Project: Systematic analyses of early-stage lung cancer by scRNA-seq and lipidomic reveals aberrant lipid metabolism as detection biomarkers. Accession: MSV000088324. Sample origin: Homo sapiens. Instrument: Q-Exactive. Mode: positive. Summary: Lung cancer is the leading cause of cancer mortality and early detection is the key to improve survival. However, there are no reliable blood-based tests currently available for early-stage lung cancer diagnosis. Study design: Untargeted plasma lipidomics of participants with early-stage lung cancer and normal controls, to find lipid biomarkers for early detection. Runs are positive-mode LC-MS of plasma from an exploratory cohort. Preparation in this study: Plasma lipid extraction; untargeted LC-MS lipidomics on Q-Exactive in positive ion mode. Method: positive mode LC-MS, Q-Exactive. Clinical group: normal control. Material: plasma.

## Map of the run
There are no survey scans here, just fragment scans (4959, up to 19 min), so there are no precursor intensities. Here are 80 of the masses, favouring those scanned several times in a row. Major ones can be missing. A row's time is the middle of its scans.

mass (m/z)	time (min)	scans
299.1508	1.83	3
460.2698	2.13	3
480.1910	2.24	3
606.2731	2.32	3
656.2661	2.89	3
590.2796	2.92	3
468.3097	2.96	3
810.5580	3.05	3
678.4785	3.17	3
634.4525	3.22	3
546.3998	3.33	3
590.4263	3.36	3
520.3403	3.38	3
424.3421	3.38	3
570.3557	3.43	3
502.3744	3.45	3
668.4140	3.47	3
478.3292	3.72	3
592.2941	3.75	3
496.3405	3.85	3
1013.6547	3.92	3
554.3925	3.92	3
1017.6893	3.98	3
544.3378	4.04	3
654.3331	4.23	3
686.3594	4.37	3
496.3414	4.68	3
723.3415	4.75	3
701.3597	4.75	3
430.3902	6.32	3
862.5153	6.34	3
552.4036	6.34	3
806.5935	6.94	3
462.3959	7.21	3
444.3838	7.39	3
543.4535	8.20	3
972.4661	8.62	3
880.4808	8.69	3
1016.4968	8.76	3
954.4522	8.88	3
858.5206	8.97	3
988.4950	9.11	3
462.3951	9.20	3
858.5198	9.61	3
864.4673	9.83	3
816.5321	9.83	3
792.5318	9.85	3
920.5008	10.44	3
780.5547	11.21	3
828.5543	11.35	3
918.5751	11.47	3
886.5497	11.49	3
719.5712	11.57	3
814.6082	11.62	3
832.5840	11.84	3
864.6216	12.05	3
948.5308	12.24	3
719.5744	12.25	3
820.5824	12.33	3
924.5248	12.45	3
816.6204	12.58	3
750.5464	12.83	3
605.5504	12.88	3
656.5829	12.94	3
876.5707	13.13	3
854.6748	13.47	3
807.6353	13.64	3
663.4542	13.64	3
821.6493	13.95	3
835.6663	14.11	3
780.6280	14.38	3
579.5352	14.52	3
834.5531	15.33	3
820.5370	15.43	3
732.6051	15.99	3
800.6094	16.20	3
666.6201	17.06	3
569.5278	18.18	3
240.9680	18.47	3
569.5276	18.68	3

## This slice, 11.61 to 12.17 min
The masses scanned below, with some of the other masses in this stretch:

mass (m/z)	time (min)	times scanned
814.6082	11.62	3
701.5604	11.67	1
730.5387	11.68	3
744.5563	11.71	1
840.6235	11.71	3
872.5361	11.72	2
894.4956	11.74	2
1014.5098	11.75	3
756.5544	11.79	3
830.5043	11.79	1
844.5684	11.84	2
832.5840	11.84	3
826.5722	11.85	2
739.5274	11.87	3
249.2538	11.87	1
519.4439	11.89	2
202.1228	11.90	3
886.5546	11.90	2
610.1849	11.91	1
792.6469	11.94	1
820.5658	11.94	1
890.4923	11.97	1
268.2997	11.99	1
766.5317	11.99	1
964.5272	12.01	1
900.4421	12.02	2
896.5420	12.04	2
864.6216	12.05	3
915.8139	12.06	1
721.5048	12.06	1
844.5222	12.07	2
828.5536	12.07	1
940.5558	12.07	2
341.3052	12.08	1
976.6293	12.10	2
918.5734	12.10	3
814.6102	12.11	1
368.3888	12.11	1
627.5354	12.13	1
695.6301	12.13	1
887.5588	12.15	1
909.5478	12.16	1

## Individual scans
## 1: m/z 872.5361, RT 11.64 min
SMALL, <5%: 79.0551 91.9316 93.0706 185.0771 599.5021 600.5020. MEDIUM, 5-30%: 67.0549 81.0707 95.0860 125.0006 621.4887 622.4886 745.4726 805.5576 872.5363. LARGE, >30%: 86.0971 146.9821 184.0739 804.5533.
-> Low-mass fragments fit 95.0860 C7H11+, 86.0971 C5H12N+, 81.0707 C6H9+, 67.0549 C5H7+.

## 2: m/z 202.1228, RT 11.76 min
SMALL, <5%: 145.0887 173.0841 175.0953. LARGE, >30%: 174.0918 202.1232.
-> Tentatively 6-ethoxy-2,4-dimethylquinoline, CCOc1ccc2nc(C)cc(C)c2c1 (C13H15NO, [M+H]+).
Candidates for C13H15NO [M+H]+, with the chance of each:
- 6-ethoxy-2,4-dimethylquinoline, CCOc1ccc2nc(C)cc(C)c2c1 (0.67)
- other (0.33)
Peaks:
- 174.0918 C11H12NO+
- 202.1232 precursor

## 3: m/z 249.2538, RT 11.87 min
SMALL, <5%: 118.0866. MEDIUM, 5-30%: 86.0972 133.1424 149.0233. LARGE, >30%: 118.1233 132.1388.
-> Low-mass fragments fit 132.1388 C7H18NO+, 118.1233 C6H16NO+.

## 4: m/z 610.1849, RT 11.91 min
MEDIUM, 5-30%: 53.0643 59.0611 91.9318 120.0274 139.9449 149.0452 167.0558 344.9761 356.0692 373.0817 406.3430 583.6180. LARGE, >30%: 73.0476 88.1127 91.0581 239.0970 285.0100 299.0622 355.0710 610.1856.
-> Reads as siloxane background ion.

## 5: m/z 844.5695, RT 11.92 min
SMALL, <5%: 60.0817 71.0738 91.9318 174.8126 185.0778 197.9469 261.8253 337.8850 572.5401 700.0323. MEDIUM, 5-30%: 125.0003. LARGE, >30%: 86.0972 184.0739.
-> Best ion formula, uncertain: C43H84NNaO11P+. This ion alone may not settle the call.
Peaks:
- 86.0972 C5H12N+

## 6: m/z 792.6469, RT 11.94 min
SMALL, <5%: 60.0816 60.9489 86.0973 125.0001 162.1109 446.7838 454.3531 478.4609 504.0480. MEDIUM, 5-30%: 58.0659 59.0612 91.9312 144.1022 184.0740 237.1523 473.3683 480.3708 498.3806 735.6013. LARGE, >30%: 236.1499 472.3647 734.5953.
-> Low-mass fragments fit 59.0612 C2H7N2+, 58.0659 C3H8N+.

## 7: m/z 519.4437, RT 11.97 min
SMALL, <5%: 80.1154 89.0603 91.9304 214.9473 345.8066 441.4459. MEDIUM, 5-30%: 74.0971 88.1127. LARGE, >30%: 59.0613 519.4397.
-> Best ion formula, uncertain: C31H60NaO4+. This ion alone may not settle the call. Some main peaks are unassigned, so the spectrum may be mixed.

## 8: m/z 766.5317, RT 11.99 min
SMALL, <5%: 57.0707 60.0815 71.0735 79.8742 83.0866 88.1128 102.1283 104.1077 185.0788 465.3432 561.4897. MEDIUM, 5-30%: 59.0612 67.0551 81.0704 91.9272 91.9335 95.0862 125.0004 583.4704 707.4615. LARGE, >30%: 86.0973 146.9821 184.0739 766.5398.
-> Best ion formula, uncertain: C41H78NNaO8P+.
Peaks:
- 67.0551 C5H7+
- 81.0704 C6H9+
- 86.0973 C5H12N+
- 88.1128 C5H14N+
- 95.0862 C7H11+
- 146.9821 C2H5NaO4P+
- 707.4615 C38H69NaO8P+
- 766.5398 precursor

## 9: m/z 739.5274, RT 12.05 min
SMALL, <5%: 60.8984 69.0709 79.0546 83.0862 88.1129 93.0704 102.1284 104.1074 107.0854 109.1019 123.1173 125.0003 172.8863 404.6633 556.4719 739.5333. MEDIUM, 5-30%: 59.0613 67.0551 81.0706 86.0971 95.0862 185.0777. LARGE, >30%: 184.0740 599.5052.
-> Low-mass fragments fit 95.0862 C7H11+, 86.0971 C5H12N+, 81.0706 C6H9+, 67.0551 C5H7+, 59.0613 C2H7N2+.

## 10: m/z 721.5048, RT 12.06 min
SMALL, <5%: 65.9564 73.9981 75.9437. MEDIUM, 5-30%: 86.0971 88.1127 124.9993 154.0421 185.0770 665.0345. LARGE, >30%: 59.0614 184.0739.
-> Low-mass fragments fit 88.1127 C5H14N+, 86.0971 C5H12N+, 59.0614 C2H7N2+.

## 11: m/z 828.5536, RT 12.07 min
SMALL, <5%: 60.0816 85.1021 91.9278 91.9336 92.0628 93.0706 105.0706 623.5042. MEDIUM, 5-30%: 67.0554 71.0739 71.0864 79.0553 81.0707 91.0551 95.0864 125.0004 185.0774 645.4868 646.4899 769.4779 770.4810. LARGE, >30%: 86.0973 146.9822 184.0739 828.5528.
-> Best ion formula, uncertain: C46H80NNaO8P+. Class: Glycerophospholipids.
Peaks:
- 67.0554 C5H7+
- 71.0864 C5H11+
- 79.0553 C6H7+
- 81.0707 C6H9+
- 86.0973 C5H12N+
- 91.0551 C7H7+
- 93.0706 C7H9+
- 95.0864 C7H11+
- 105.0706 C8H9+
- 146.9822 C2H5NaO4P+
- 769.4779 C43H71NaO8P+
- 828.5528 precursor

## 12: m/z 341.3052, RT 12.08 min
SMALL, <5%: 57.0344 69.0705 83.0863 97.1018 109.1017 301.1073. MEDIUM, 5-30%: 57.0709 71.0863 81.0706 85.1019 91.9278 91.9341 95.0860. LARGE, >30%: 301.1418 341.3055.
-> The ion is C21H41O3+. Some main peaks are unassigned, so the spectrum may be mixed.

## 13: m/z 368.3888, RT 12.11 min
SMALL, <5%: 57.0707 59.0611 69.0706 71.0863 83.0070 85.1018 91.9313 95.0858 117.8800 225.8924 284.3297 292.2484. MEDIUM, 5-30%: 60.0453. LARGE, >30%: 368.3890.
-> Tentatively N-docosylacetamide, CCCCCCCCCCCCCCCCCCCCCCNC(C)=O or a related isomer (C24H49NO, [M+H]+).
Peaks:
- 57.0707 C4H9+
- 60.0453 C2H6NO+
- 69.0706 C5H9+
- 71.0863 C5H11+
- 85.1018 C6H13+
- 95.0858 C7H11+
- 368.3890 precursor

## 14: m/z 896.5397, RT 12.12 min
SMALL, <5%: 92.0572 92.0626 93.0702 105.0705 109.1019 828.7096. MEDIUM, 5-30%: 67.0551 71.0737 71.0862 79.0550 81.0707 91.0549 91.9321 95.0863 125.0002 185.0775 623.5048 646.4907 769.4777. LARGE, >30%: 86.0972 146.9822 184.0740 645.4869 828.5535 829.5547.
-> Low-mass fragments fit 95.0863 C7H11+, 91.0549 C7H7+, 86.0972 C5H12N+, 81.0707 C6H9+, 79.0550 C6H7+, 71.0862 C5H11+, 67.0551 C5H7+.

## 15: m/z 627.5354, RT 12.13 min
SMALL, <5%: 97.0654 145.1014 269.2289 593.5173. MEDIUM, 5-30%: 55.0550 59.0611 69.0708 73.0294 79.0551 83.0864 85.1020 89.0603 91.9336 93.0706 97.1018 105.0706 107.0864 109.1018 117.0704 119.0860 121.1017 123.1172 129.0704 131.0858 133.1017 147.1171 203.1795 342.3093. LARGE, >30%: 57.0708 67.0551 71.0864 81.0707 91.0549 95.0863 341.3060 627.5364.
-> Best ion formula, uncertain: C41H71O4+.
Peaks:
- 55.0550 C4H7+
- 57.0708 C4H9+
- 67.0551 C5H7+
- 69.0708 C5H9+
- 71.0864 C5H11+
- 73.0294 C3H5O2+
- 79.0551 C6H7+
- 81.0707 C6H9+
- 83.0864 C6H11+
- 85.1020 C6H13+
- 91.0549 C7H7+
- 93.0706 C7H9+
- 95.0863 C7H11+
- 97.0654 C6H9O+
- 97.1018 C7H13+
- 105.0706 C8H9+
- 107.0864 C8H11+
- 109.1018 C8H13+
- 117.0704 C9H9+
- 119.0860 C9H11+
- 121.1017 C9H13+
- 123.1172 C9H15+
- 129.0704 C10H9+
- 131.0858 C10H11+
- 133.1017 C10H13+
- 145.1014 C11H13+
- 147.1171 C11H15+
- 203.1795 C15H23+
- 269.2289 C20H29+
- 341.3060 C21H41O3+
- 627.5364 precursor

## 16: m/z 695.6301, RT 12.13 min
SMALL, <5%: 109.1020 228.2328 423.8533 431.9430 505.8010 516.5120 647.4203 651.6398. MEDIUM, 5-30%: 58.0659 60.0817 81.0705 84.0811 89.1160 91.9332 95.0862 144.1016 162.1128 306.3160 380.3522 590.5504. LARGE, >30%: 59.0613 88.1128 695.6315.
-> Best ion formula, uncertain: C42H83N2O5+. A better scan would help confirm this.
Peaks:
- 58.0659 C3H8N+
- 59.0613 C2H7N2+
- 60.0817 C3H10N+
- 81.0705 C6H9+
- 84.0811 C5H10N+
- 88.1128 C5H14N+
- 95.0862 C7H11+
- 144.1016 C7H14NO2+
- 162.1128 C7H16NO3+
- 228.2328 C14H30NO+
- 306.3160 C21H40N+
- 380.3522 C24H46NO2+
- 590.5504 C38H72NO3+
- 651.6398 C41H83N2O3+
- 695.6315 precursor

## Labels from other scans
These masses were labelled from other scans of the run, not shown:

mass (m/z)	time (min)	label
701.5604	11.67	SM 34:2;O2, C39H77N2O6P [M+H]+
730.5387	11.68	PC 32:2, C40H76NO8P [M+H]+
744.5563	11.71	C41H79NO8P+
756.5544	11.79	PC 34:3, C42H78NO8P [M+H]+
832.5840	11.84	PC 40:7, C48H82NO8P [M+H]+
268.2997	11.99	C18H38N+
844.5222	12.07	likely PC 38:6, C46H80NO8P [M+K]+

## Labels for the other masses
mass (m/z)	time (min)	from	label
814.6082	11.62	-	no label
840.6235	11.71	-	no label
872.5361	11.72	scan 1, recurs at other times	no label (perhaps background, or a peak's tail)
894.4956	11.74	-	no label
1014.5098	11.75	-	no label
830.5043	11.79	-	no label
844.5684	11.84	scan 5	tentatively C43H84NNaO11P+
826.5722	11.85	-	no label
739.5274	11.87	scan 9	no label
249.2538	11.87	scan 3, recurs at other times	no label (perhaps background, or a peak's tail)
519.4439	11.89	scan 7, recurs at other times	tentatively C31H60NaO4+ (the spectrum may be mixed) (perhaps background, or a peak's tail)
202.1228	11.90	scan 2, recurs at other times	tentatively 6-ethoxy-2,4-dimethylquinoline, C13H15NO [M+H]+ (perhaps background, or a peak's tail)
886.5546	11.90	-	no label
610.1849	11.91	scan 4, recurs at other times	probably a siloxane background ion (perhaps background, or a peak's tail)
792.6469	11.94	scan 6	no label
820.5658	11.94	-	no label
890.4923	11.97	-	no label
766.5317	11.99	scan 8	tentatively C41H78NNaO8P+
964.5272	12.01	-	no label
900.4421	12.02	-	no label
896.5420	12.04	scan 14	no label
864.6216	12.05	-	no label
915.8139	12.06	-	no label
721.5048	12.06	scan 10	no label
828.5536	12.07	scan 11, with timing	probably [M+Na]+ of the molecule that gives 844.5222 (likely PC 38:6)
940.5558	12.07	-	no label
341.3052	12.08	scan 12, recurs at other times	probably C21H41O3+ (the spectrum may be mixed) (perhaps background, or a peak's tail)
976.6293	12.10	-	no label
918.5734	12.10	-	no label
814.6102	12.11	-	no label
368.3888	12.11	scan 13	tentatively N-docosylacetamide or an isomer, C24H49NO [M+H]+
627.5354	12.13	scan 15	tentatively C41H71O4+
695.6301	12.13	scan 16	tentatively C42H83N2O5+
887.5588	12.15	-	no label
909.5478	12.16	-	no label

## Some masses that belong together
- At 12.07 min, 2 masses probably come from one molecule, likely PC 38:6 (C46H80NO8P): 844.5222 [M+K]+ and 828.5536 [M+Na]+.